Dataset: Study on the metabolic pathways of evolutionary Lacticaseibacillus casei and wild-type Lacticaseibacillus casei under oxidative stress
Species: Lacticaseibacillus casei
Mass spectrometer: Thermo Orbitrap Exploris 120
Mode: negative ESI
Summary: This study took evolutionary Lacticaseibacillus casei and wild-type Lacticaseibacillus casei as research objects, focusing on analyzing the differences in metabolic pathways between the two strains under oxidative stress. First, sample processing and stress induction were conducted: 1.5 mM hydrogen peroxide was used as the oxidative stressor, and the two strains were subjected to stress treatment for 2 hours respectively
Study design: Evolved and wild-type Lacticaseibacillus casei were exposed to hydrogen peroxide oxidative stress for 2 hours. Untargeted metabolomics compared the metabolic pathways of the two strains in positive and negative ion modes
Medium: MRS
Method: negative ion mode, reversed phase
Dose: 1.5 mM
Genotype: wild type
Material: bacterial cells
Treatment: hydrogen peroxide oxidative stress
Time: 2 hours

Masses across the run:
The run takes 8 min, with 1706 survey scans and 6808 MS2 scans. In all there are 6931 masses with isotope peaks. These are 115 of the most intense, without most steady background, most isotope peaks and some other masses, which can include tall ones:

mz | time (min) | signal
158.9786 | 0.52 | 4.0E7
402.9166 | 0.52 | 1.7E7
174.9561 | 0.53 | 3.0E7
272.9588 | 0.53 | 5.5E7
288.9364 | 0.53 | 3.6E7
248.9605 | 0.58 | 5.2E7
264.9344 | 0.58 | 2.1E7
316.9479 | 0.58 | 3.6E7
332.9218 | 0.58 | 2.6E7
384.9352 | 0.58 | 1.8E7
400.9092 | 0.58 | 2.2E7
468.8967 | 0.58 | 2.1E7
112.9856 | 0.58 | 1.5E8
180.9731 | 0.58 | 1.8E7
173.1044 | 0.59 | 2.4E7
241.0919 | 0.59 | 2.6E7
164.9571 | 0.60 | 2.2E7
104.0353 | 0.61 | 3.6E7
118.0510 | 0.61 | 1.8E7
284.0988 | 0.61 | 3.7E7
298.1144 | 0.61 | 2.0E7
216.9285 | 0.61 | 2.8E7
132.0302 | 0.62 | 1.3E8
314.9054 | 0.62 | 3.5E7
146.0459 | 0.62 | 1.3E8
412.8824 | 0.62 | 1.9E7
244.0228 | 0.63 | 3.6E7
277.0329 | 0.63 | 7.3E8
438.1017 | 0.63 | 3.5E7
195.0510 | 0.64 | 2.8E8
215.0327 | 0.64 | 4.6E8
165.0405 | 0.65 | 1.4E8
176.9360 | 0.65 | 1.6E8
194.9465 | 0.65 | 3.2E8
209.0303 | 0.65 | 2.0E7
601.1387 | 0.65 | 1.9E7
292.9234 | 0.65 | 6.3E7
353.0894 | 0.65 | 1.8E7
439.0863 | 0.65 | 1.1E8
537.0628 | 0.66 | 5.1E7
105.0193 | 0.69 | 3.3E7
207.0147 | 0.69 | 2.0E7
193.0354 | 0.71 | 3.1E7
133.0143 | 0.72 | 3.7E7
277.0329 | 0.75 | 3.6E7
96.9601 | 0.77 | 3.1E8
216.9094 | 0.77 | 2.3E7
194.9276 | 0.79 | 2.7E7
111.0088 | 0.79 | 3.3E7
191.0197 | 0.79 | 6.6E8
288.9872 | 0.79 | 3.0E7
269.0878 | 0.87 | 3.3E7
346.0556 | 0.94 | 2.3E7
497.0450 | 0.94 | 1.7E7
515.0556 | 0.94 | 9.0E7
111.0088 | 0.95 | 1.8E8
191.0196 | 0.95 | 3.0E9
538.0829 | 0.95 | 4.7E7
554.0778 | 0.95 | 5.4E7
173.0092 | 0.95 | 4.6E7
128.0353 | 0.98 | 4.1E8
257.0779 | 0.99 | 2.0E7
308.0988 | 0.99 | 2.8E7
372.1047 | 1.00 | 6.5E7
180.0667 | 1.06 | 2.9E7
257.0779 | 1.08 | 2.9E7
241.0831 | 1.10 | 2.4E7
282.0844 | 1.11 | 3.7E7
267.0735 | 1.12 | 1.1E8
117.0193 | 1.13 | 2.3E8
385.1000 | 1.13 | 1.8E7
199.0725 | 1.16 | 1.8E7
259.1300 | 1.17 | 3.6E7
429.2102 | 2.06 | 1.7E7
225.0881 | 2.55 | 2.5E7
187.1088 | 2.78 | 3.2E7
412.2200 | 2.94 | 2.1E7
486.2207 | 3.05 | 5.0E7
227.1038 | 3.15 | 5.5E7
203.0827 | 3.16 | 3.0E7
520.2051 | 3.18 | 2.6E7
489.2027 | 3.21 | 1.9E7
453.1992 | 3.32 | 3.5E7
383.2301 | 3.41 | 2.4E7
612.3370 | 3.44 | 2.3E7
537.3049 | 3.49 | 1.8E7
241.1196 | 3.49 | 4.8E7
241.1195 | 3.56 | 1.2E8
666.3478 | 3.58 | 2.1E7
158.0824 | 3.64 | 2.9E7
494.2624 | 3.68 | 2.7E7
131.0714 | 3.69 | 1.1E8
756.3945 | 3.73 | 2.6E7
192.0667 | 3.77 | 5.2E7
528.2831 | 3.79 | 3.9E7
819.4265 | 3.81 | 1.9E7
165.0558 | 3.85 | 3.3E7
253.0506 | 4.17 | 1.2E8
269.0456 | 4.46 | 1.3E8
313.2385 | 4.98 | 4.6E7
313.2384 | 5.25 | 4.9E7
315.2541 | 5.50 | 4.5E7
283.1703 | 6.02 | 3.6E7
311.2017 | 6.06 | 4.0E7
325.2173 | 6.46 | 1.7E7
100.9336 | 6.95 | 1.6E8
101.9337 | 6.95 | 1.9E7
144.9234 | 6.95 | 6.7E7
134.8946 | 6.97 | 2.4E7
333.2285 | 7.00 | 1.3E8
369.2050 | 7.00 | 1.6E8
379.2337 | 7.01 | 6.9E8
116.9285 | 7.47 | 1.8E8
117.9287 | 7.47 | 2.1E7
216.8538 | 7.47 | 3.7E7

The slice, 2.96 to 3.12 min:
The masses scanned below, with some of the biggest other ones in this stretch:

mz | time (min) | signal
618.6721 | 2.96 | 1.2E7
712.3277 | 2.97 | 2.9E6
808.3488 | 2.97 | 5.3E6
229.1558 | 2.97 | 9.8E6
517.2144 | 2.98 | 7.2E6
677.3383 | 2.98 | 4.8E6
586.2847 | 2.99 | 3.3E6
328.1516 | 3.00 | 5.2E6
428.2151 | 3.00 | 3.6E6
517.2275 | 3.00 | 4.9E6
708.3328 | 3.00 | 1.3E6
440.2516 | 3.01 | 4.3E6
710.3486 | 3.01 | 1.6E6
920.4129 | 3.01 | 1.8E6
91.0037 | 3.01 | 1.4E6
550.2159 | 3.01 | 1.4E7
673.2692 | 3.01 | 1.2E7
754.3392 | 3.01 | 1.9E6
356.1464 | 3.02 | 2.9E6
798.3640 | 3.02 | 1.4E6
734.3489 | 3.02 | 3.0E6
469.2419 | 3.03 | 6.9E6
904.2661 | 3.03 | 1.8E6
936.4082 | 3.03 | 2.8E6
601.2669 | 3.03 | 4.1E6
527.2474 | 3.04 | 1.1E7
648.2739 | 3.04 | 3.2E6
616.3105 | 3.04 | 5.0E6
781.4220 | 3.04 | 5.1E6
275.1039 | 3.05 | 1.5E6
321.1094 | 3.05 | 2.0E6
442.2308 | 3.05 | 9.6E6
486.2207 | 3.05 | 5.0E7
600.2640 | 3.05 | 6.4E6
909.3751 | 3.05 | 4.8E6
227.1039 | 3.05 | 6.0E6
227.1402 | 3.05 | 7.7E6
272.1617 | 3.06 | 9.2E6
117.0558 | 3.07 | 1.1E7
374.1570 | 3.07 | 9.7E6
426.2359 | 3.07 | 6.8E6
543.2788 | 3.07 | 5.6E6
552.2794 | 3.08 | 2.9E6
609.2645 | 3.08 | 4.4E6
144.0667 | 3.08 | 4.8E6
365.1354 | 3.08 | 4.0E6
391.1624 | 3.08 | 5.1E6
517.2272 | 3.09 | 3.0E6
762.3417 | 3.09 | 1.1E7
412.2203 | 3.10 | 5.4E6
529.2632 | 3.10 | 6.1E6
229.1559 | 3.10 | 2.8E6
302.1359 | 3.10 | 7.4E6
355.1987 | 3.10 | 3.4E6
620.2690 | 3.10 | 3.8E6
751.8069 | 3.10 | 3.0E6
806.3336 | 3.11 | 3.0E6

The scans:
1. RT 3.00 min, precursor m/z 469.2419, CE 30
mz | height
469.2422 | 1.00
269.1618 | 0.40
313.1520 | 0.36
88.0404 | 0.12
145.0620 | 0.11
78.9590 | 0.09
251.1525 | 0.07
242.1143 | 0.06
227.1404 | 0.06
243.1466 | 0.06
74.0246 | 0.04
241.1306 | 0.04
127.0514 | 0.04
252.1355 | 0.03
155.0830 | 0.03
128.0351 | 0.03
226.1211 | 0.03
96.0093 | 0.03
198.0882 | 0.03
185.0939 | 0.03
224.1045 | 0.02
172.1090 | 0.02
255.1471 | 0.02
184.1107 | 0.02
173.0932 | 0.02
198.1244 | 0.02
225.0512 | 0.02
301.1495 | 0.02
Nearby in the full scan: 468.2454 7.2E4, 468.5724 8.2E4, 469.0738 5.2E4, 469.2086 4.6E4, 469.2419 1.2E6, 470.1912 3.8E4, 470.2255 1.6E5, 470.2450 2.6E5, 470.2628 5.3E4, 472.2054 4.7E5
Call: Likely formula C20H34N6O7 ([M-H]-, ion C20H33N6O7-). This scan alone may not settle the call.
Peak assignments:
74.0246 C2H4NO2-
88.0404 C3H6NO2-
96.0093 C4H2NO2-
127.0514 C5H7N2O2-
128.0351 C5H6NO3-
145.0620 C5H9N2O3-
155.0830 C7H11N2O2-
172.1090 C7H14N3O2-
173.0932 C7H13N2O3-
185.0939 C8H13N2O3-
198.0882 C8H12N3O3-
198.1244 C9H16N3O2-
224.1045 C10H14N3O3-
225.0512 C9H9N2O5-
227.1404 C11H19N2O3-
241.1306 C10H17N4O3-
242.1143 C10H16N3O4-
243.1466 C10H19N4O3-
251.1525 C14H21NO3-•
252.1355 C12H18N3O3-
255.1471 C11H19N4O3-
269.1618 C12H21N4O3-
313.1520 C13H21N4O5- (C7H12N2O2 lost)
469.2422 C20H33N6O7- precursor

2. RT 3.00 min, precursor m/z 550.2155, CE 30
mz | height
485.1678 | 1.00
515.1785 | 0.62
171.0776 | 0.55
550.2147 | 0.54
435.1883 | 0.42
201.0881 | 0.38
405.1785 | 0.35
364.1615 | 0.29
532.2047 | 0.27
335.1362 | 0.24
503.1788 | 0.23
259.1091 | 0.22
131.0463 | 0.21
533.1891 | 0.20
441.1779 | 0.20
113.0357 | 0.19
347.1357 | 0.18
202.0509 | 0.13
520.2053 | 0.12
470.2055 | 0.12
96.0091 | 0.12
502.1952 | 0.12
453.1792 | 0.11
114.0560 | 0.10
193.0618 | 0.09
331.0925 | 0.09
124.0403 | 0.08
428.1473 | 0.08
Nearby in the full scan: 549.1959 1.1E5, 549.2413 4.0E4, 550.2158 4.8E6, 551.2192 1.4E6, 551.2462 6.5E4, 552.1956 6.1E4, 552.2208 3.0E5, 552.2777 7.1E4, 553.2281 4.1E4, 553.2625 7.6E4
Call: [M-H]- of C24H33N5O10; a weak lead is CC(NC(=O)C(N)CC(=O)O)C(=O)NC(Cc1ccc(O)cc1)C(=O)N1CCCC1C(=O)NC(CO)C(=O)O or something close to it. Likely class: Polypeptides.
Peak assignments:
96.0091 C4H2NO2-
113.0357 C4H5N2O2-
114.0560 C5H8NO2-
124.0403 C6H6NO2-
131.0463 C4H7N2O3-
171.0776 C7H11N2O3-
193.0618 C9H9N2O3-
201.0881 C8H13N2O4-
202.0509 C11H8NO3-
259.1091 C14H15N2O3-
335.1362 C15H19N4O5-
347.1357 C16H19N4O5-
364.1615 C15H26NO9- (C9H6N4O lost)
405.1785 C19H25N4O6- (C5H7NO4 lost)
428.1473 C21H22N3O7- (C3H10N2O3 lost)
435.1883 C20H27N4O7- (C4H5NO3 lost)
453.1792 C23H25N4O6-
470.2055 C23H28N5O6- (CH4O4 lost)
485.1678 C23H25N4O8-
502.1952 C23H28N5O8- (CH4O2 lost)
503.1788 C23H27N4O9- (CH5NO lost)
515.1785 C24H27N4O9- (H2O + NH3 lost)
520.2053 C23H30N5O9- (CH2O lost)
532.2047 C24H30N5O9- (H2O lost)
533.1891 C24H29N4O10- (NH3 lost)
550.2147 C24H32N5O10- precursor
Structure candidates for C24H33N5O10 [M-H]-, most likely first:
CC(NC(=O)C(N)CC(=O)O)C(=O)NC(Cc1ccc(O)cc1)C(=O)N1CCCC1C(=O)NC(CO)C(=O)O (0.36)
something else (0.64)

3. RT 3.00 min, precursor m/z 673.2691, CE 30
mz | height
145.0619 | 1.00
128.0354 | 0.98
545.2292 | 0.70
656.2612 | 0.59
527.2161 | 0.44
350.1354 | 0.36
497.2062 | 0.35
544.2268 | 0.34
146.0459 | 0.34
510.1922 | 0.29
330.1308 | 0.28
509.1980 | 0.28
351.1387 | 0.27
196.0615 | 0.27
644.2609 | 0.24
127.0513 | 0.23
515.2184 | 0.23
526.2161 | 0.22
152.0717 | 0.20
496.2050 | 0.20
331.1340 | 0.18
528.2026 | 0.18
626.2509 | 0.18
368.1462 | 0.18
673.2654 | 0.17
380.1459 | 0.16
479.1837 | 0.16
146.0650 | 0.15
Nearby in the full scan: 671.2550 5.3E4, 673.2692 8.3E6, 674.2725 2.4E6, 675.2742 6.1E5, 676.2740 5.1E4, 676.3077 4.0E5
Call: Likely formula C27H42N6O14 ([M-H]-, ion C27H41N6O14-). This scan alone may not settle the call.
Peak assignments:
127.0513 C5H7N2O2-
128.0354 C5H6NO3-
145.0619 C5H9N2O3-
146.0459 C5H8NO4-
152.0717 C8H10NO2-
196.0615 C9H10NO4-
330.1308 C13H20N3O7-
331.1340 C22H19O3-
350.1354 C16H20N3O6-
368.1462 C16H22N3O7-
380.1459 C17H22N3O7-
497.2062 C13H33N6O14- (C14H8 lost)
509.1980 C20H33N2O13- (C7H8N4O lost)
510.1922 C17H30N6O12-•
526.2161 C22H32N5O10- (C5H9NO4 lost)
527.2161 C26H31N4O8-
528.2026 C17H32N6O13-•
544.2268 C22H34N5O11- (C5H7NO3 lost)
673.2654 C27H41N6O14- precursor

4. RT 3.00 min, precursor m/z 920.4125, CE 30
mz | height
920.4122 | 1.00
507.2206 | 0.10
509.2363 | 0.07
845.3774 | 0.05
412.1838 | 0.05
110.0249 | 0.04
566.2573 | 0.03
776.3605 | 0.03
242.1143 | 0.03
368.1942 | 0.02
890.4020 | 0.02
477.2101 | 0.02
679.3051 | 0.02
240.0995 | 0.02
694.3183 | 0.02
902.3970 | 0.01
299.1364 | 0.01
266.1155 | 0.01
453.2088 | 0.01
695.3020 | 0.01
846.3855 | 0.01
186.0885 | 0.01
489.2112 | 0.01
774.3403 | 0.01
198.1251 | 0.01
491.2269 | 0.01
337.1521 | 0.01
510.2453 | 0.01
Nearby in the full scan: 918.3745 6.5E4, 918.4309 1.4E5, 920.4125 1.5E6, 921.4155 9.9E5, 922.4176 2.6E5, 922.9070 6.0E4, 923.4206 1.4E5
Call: Neutral losses: CH2O to 890.4020. Fragments with one fitting formula: 110.0249 C5H4NO2-. No formula scored well. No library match.

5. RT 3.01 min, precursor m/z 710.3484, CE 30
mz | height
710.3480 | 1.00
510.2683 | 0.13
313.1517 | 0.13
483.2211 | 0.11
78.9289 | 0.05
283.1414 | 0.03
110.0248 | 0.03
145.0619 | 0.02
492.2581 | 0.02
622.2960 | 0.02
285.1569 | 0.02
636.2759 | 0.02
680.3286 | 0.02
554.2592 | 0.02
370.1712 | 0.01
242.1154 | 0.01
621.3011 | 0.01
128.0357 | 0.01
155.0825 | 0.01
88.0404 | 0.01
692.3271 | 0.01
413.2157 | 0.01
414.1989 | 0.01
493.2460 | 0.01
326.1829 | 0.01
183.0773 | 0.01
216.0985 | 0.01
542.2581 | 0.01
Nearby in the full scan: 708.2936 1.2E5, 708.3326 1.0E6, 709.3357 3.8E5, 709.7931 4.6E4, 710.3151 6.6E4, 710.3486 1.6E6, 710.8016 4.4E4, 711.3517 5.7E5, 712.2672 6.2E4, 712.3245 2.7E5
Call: Fragments with one fitting formula: 155.0825 C7H11N2O2-, 145.0619 C5H9N2O3-, 128.0357 C5H6NO3-, 110.0248 C5H4NO2-, 88.0404 C3H6NO2-. Tentative formulas, best first: C30H48N9O11- 0.18. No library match.

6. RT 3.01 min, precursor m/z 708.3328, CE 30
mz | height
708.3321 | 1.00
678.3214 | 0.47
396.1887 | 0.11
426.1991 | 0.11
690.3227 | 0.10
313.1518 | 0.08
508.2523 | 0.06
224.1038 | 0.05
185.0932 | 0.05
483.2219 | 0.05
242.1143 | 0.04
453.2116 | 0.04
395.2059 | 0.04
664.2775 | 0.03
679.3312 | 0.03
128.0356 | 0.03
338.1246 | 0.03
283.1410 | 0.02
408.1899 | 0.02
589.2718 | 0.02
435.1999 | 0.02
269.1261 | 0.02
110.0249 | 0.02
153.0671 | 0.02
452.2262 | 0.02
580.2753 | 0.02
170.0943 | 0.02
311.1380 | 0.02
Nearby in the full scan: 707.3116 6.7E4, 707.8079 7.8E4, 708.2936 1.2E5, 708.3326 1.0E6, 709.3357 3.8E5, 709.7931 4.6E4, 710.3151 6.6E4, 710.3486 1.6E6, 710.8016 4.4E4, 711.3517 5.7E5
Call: Neutral losses: H2O to 690.3227, CH2O to 678.3214. Fragments with one fitting formula: 128.0356 C5H6NO3-. No formula scored well. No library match.

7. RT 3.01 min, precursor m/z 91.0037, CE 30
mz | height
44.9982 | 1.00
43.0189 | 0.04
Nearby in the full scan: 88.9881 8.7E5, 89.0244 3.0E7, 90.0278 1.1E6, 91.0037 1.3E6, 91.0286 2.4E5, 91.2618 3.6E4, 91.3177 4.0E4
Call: Ion formula C2H3O4-; adduct and structure open. This scan alone may not settle the call.
Peak assignments:
44.9982 CHO2- (CH2O2 lost)

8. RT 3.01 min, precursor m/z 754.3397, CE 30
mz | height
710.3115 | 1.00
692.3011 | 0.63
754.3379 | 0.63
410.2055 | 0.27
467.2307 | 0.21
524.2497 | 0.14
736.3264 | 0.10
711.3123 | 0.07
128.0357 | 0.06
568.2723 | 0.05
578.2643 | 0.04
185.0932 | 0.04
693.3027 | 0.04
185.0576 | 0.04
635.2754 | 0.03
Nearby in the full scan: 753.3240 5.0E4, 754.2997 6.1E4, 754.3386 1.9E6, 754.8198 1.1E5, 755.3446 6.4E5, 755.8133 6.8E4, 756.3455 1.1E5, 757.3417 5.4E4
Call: Ion formula probably C31H48N9O13-.
Peak assignments:
128.0357 C5H6NO3-
692.3011 C29H42N9O11- (C2H6O2 lost)
710.3115 C29H44N9O12- (C2H4O lost)
736.3264 C31H46N9O12- (H2O lost)
754.3379 C31H48N9O13- precursor

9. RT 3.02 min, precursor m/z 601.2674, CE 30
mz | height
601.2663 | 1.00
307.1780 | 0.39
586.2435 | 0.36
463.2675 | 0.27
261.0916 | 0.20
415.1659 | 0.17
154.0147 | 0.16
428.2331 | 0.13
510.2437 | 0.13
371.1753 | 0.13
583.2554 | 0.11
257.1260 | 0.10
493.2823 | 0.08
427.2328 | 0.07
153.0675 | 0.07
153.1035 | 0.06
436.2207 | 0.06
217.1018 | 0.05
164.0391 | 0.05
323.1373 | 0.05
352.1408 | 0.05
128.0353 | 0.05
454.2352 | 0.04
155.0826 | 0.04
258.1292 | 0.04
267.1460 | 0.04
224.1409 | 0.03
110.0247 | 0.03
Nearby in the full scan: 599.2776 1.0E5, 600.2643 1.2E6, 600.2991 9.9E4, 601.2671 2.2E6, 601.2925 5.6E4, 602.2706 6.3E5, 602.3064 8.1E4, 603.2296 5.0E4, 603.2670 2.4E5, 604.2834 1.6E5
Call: Fragments with one fitting formula: 155.0826 C7H11N2O2-, 154.0147 C6H4NO4-, 153.1035 C8H13N2O-, 128.0353 C5H6NO3-, 110.0247 C5H4NO2-. Tentative formulas, best first: C25H41N6O9S- 0.10. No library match.

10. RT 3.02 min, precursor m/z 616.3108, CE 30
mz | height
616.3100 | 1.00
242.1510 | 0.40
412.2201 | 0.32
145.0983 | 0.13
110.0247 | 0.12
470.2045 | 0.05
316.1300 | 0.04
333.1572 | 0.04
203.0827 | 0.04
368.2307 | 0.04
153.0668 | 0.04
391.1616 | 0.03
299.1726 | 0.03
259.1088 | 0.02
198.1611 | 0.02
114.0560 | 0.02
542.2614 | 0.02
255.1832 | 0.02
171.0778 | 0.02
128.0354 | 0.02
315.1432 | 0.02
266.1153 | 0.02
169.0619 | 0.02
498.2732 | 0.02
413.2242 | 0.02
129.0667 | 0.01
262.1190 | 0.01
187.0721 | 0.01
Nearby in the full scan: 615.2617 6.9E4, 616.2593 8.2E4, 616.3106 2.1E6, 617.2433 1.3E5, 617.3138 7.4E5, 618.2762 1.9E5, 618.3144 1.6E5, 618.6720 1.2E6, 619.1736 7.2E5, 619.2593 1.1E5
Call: [M-H]- of C29H43N7O8; a weak lead is NCCCCC(NC(=O)C1CCCN1C(=O)CNC(=O)C1CC(O)CN1C(=O)C(Cc1ccccc1)NC(=O)CN)C(=O)O or something close to it. Likely class: Carboxylic acids and derivatives.
Peak assignments:
110.0247 C5H4NO2-
114.0560 C5H8NO2-
128.0354 C5H6NO3-
145.0983 C6H13N2O2-
153.0668 C7H9N2O2-
171.0778 C7H11N2O3-
198.1611 C10H20N3O-
203.0827 C11H11N2O2-
242.1510 C11H20N3O3-
255.1832 C12H23N4O2-
259.1088 C14H15N2O3-
299.1726 C13H23N4O4-
315.1432 C11H19N6O5-
316.1300 C16H18N3O4-
333.1572 C16H21N4O4-
368.2307 C17H30N5O4-
391.1616 C18H23N4O6-
412.2201 C18H30N5O6-
470.2045 C23H28N5O6- (C6H14N2O2 lost)
542.2614 C27H36N5O7- (C2H6N2O lost)
616.3100 C29H42N7O8- precursor

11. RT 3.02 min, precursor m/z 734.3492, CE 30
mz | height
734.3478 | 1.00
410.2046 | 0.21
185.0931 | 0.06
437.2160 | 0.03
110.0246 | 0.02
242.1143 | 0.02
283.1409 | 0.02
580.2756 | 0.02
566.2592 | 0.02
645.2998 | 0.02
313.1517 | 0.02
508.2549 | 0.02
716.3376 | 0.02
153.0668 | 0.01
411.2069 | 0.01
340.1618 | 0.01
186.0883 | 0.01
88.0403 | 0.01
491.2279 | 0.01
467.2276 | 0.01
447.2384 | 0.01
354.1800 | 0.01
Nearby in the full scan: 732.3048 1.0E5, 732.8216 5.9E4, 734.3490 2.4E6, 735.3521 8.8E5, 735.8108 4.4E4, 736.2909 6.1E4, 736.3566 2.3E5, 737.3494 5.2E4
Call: Ion formula probably C32H48N9O11-.
Peak assignments:
88.0403 C3H6NO2-
110.0246 C5H4NO2-
153.0668 C7H9N2O2-
185.0931 C8H13N2O3-
186.0883 C7H12N3O3-
242.1143 C10H16N3O4-
283.1409 C12H19N4O4-
313.1517 C13H21N4O5-
410.2046 C18H28N5O6-
437.2160 C19H29N6O6-
508.2549 C26H38NO9-
645.2998 C29H41N8O9- (C3H7NO2 lost)
716.3376 C32H46N9O10- (H2O lost)
734.3478 C32H48N9O11- precursor

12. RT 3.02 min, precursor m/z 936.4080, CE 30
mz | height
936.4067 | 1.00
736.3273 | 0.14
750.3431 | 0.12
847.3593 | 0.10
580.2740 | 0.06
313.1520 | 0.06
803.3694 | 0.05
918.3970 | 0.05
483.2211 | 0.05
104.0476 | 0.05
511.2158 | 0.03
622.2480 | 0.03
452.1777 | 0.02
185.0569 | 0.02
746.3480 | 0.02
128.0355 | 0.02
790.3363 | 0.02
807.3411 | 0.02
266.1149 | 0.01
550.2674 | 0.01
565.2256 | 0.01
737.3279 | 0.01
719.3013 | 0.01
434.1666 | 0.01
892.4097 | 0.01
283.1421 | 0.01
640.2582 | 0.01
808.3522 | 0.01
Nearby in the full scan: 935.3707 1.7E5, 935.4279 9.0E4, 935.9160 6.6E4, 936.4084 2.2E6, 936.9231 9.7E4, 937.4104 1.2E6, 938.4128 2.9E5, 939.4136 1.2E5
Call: Neutral losses: H2O to 918.3970. Fragments with one fitting formula: 128.0355 C5H6NO3-. No formula scored well. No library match.

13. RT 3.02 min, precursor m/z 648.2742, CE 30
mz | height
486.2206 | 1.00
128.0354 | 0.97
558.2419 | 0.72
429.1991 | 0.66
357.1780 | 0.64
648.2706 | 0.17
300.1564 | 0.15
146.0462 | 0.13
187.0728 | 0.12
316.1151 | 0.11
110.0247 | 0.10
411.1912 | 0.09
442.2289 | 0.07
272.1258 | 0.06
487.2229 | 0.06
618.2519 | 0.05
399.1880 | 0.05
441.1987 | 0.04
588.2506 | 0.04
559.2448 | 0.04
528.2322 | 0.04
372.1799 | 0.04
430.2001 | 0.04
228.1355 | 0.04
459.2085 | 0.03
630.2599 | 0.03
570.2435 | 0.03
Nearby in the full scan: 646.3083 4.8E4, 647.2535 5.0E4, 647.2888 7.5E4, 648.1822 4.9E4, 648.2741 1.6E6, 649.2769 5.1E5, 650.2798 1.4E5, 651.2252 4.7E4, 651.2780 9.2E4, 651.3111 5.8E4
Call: Ion formula C26H42N5O14-; adduct and structure open. Likely class: Carboxylic acids and derivatives.
Peak assignments:
110.0247 C5H4NO2-
128.0354 C5H6NO3-
146.0462 C5H8NO4-
187.0728 C7H11N2O4-
272.1258 C11H18N3O5-
300.1564 C13H22N3O5-
316.1151 C12H18N3O7-
357.1780 C15H25N4O6-
442.2289 C18H36NO11-
486.2206 C20H32N5O9- (C6H10O5 lost)
528.2322 C22H34N5O10- (C4H8O4 lost)
558.2419 C23H36N5O11- (C3H6O3 lost)
588.2506 C24H38N5O12- (C2H4O2 lost)
648.2706 C26H42N5O14- precursor

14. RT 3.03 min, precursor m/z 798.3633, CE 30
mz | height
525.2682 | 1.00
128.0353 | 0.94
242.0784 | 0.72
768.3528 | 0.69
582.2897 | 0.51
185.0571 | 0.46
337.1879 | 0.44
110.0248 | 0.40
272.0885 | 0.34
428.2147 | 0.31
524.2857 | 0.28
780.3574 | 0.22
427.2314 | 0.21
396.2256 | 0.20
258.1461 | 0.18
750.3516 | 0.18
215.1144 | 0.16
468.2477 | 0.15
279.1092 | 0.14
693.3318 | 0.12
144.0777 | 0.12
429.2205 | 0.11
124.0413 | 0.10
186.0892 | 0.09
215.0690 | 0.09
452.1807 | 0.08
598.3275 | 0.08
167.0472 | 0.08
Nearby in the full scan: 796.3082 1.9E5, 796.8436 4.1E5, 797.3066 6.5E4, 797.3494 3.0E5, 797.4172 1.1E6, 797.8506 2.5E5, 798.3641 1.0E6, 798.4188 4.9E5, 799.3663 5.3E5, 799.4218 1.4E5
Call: Neutral losses: CH2O to 768.3528. Fragments with one fitting formula: 144.0777 C5H10N3O2-, 128.0353 C5H6NO3-, 110.0248 C5H4NO2-. No formula scored well. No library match.

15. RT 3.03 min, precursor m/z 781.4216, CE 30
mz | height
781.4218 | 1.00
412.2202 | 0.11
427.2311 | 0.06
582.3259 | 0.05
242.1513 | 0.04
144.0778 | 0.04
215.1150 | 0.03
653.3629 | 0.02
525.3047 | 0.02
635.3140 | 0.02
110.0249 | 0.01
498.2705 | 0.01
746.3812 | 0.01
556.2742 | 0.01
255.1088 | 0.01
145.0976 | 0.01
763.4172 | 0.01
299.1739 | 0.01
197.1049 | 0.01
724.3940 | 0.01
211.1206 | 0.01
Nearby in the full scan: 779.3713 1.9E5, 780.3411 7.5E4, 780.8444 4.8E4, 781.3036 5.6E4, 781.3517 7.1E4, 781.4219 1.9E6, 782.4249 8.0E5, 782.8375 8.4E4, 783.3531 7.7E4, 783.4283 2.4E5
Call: Likely formula C34H58N10O11 ([M-H]-, ion C34H57N10O11-).
Peak assignments:
110.0249 C5H4NO2-
144.0778 C5H10N3O2-
145.0976 C6H13N2O2-
197.1049 C8H13N4O2-
211.1206 C9H15N4O2-
215.1150 C8H15N4O3-
242.1513 C11H20N3O3-
255.1088 C9H19O8-
299.1739 C14H19N8-
427.2311 C18H31N6O6-
498.2705 C25H40NO9-
556.2742 C23H38N7O9-
582.3259 C26H44N7O8- (C8H13N3O3 lost)
653.3629 C29H49N8O9- (C5H8N2O2 lost)
781.4218 C34H57N10O11- precursor

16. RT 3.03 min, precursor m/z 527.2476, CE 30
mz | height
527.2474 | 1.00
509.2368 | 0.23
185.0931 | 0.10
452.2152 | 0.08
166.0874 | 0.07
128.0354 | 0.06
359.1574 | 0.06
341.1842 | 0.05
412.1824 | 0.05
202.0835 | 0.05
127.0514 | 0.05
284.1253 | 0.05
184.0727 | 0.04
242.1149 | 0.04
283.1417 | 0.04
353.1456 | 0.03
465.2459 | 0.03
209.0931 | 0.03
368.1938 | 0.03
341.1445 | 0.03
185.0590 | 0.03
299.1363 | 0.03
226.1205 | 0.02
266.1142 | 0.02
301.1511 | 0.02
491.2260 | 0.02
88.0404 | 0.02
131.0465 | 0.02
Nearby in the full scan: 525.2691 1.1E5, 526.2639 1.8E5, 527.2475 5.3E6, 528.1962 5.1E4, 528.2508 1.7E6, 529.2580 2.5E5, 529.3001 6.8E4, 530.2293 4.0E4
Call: Likely formula C22H36N6O9 ([M-H]-, ion C22H35N6O9-). Likely class: Polypeptides.
Peak assignments:
88.0404 C3H6NO2-
127.0514 C5H7N2O2-
128.0354 C5H6NO3-
131.0465 C4H7N2O3-
166.0874 C9H12NO2-
184.0727 C7H10N3O3-
185.0590 C8H5N6-
185.0931 C8H13N2O3-
202.0835 C7H12N3O4-
209.0931 C10H13N2O3-
226.1205 C10H16N3O3-
242.1149 C10H16N3O4-
266.1142 C12H16N3O4-
283.1417 C12H19N4O4-
284.1253 C12H18N3O5-
299.1363 C12H19N4O5-
341.1842 C17H27NO6-•
359.1574 C14H23N4O7- (C8H12N2O2 lost)
452.2152 C20H30N5O7- (C2H5NO2 lost)
465.2459 C21H33N6O6- (CH2O3 lost)
491.2260 C22H31N6O7- (2 H2O lost)
509.2368 C22H33N6O8- (H2O lost)
527.2474 C22H35N6O9- precursor

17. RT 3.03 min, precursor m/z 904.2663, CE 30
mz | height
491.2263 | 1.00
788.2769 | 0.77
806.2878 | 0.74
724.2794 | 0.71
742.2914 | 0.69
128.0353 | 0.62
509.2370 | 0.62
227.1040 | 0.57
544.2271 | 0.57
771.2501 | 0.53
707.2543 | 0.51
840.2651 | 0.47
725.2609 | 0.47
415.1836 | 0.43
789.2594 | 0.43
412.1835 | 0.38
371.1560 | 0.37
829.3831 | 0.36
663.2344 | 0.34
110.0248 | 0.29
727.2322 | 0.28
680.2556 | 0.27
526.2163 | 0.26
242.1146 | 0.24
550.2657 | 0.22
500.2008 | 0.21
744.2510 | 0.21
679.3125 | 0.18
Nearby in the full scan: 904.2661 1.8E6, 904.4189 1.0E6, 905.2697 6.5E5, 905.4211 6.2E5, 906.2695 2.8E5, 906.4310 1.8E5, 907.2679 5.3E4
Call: Neutral losses: H3PO4 to 806.2878. Fragments with one fitting formula: 128.0353 C5H6NO3-, 110.0248 C5H4NO2-. No formula scored well. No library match.

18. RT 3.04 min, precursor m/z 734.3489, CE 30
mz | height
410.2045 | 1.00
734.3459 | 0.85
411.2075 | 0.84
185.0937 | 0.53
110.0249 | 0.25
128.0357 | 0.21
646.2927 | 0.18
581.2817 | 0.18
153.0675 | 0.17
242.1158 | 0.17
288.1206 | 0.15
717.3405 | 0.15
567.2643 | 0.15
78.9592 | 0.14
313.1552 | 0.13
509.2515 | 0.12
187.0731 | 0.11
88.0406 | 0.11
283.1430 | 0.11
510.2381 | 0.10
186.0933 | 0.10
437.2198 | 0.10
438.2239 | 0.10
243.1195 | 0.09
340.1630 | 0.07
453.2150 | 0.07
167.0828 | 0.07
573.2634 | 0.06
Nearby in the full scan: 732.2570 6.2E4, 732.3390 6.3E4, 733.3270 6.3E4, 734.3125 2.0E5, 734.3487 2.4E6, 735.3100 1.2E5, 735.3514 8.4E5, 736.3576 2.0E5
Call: Fragments with one fitting formula: 167.0828 C8H11N2O2-, 128.0357 C5H6NO3-, 110.0249 C5H4NO2-, 88.0406 C3H6NO2-. No formula scored well. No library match.

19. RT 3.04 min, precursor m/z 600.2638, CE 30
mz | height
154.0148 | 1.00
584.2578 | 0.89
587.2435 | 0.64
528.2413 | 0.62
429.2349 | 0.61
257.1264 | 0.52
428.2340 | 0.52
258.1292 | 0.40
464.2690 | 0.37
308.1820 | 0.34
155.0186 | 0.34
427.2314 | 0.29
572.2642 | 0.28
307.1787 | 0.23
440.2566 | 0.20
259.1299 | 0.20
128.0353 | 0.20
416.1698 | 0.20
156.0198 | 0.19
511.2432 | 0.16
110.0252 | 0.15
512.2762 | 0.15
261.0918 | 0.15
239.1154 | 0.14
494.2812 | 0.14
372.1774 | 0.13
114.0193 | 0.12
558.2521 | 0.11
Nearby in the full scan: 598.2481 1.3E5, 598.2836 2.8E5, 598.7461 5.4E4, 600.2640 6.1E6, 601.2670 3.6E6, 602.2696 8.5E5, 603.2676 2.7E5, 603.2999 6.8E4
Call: Ion formula probably C24H38N7O11-. This ion alone may not settle the call.
Peak assignments:
110.0252 C5H4NO2-
114.0193 C4H4NO3-
128.0353 C5H6NO3-
154.0148 C6H4NO4-
239.1154 C10H15N4O3-
257.1264 C10H17N4O4-
258.1292 C19H16N-
261.0918 C18H13O2-
307.1787 C17H25NO4-•
308.1820 C12H26N3O6-
372.1774 C16H26N3O7-
427.2314 C18H31N6O6- (C6H7NO5 lost)
528.2413 C21H34N7O9- (C3H4O2 lost)
558.2521 C22H36N7O10- (C2H2O lost)

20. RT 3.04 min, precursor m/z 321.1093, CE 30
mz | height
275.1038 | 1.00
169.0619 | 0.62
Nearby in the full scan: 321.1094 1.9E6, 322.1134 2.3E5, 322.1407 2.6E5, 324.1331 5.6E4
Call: Ion formula C15H17N2O6-; adduct and structure open. Likely class: Carboxylic acids and derivatives.
Peak assignments:
169.0619 C7H9N2O3- (C8H8O3 lost)
275.1038 C14H15N2O4- (CH2O2 lost)

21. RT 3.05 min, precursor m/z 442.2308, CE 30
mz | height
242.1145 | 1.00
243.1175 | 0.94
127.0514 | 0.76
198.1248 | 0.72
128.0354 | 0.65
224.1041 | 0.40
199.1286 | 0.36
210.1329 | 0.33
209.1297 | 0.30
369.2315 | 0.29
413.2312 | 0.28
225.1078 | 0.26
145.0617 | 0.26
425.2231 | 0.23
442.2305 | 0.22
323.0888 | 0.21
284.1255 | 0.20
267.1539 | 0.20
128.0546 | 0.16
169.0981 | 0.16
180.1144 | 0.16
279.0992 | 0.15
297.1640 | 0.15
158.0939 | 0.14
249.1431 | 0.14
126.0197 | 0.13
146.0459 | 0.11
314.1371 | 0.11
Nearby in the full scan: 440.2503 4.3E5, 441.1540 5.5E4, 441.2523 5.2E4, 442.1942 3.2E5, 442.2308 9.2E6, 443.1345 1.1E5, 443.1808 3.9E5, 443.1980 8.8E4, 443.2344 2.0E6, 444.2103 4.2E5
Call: Likely formula C19H33N5O7 ([M-H]-, ion C19H32N5O7-).
Peak assignments:
126.0197 C5H4NO3-
127.0514 C5H7N2O2-
128.0354 C5H6NO3-
145.0617 C5H9N2O3-
146.0459 C5H8NO4-
158.0939 C6H12N3O2-
169.0981 C8H13N2O2-
180.1144 C9H14N3O-
198.1248 C9H16N3O2-
209.1297 C11H17N2O2-
224.1041 C10H14N3O3-
242.1145 C10H16N3O4-
279.0992 C13H15N2O5- (C6H17N3O2 lost)
284.1255 C12H18N3O5- (C7H14N2O2 lost)
314.1371 C15H22O7-•
442.2305 C19H32N5O7- precursor

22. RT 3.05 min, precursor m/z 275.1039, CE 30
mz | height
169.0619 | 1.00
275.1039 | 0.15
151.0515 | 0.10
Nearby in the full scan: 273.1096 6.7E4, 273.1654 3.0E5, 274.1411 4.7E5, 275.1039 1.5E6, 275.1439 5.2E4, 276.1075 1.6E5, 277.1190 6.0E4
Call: Elutes with scan 20, which has this ion among its fragments, so it may be a piece formed before the scan. Without that clue: Ion formula C14H15N2O4-; adduct and structure open. Likely class: Carboxylic acids and derivatives.
Peak assignments:
151.0515 C7H7N2O2- (C7H8O2 lost)
169.0619 C7H9N2O3- (C7H6O lost)
275.1039 C14H15N2O4- precursor

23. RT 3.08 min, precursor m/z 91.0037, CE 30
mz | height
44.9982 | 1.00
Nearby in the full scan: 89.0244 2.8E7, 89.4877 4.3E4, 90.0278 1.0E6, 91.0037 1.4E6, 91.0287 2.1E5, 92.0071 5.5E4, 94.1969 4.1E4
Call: Ion formula C2H3O4-; adduct and structure open. This scan alone may not settle the call.
Peak assignments:
44.9982 CHO2- (CH2O2 lost)

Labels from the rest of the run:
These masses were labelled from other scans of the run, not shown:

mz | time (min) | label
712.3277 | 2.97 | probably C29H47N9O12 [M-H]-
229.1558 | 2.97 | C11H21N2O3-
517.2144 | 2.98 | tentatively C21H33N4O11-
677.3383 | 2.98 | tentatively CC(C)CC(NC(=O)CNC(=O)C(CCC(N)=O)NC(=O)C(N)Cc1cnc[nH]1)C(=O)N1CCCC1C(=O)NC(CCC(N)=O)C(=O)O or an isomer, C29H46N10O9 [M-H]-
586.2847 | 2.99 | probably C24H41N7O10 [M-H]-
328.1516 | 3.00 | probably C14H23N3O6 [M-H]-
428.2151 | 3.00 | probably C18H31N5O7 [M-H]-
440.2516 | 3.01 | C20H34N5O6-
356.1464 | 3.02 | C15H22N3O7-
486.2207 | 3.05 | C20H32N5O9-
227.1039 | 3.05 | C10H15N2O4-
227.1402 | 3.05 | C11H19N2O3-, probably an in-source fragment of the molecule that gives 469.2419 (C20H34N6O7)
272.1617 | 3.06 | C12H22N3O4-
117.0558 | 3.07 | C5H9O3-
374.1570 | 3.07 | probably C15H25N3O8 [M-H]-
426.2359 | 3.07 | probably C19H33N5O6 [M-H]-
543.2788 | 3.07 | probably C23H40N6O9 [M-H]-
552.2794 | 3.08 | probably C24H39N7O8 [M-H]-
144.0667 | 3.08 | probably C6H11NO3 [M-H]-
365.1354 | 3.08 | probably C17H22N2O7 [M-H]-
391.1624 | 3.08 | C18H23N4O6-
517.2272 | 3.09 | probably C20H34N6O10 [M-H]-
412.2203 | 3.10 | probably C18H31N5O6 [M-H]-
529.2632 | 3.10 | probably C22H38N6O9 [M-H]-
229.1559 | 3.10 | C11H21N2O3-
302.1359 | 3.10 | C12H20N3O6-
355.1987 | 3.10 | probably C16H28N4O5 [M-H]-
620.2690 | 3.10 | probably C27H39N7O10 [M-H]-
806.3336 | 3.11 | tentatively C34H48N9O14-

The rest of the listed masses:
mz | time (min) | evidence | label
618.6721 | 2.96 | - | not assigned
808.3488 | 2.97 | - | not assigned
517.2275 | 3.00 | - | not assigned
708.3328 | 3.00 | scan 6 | not assigned
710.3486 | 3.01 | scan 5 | not assigned
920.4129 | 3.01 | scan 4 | not assigned
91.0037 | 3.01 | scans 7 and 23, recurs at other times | probably C2H3O4- (perhaps background, or a peak's tail)
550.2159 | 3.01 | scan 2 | tentatively CC(NC(=O)C(N)CC(=O)O)C(=O)NC(Cc1ccc(O)cc1)C(=O)N1CCCC1C(=O)NC(CO)C(=O)O or an isomer, C24H33N5O10 [M-H]-
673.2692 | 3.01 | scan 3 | probably C27H42N6O14 [M-H]-
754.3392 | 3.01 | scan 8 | tentatively C31H48N9O13-
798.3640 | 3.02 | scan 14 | not assigned
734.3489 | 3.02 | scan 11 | tentatively C32H48N9O11-
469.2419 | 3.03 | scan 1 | probably C20H34N6O7 [M-H]-
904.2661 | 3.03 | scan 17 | not assigned
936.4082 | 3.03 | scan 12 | not assigned
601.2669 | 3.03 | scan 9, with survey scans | probably an isotope peak of 600.2640
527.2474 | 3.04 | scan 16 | probably C22H36N6O9 [M-H]-
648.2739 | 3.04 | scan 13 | C26H42N5O14-
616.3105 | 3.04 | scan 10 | tentatively NCCCCC(NC(=O)C1CCCN1C(=O)CNC(=O)C1CC(O)CN1C(=O)C(Cc1ccccc1)NC(=O)CN)C(=O)O or an isomer, C29H43N7O8 [M-H]-
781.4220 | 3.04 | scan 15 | probably C34H58N10O11 [M-H]-
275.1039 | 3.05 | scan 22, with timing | C14H15N2O4-, probably an in-source fragment of the molecule that gives 321.1094 (C15H17N2O6-)
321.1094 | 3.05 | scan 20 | C15H17N2O6-
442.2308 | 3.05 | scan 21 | probably C19H33N5O7 [M-H]-
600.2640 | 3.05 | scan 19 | tentatively C24H38N7O11-
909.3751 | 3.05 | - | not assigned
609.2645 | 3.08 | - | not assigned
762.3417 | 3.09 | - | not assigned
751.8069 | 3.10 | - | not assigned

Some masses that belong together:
- At 3.03 min, 2 masses probably come from one molecule, C20H34N6O7: 469.2419 [M-H]- and 227.1402 fragment.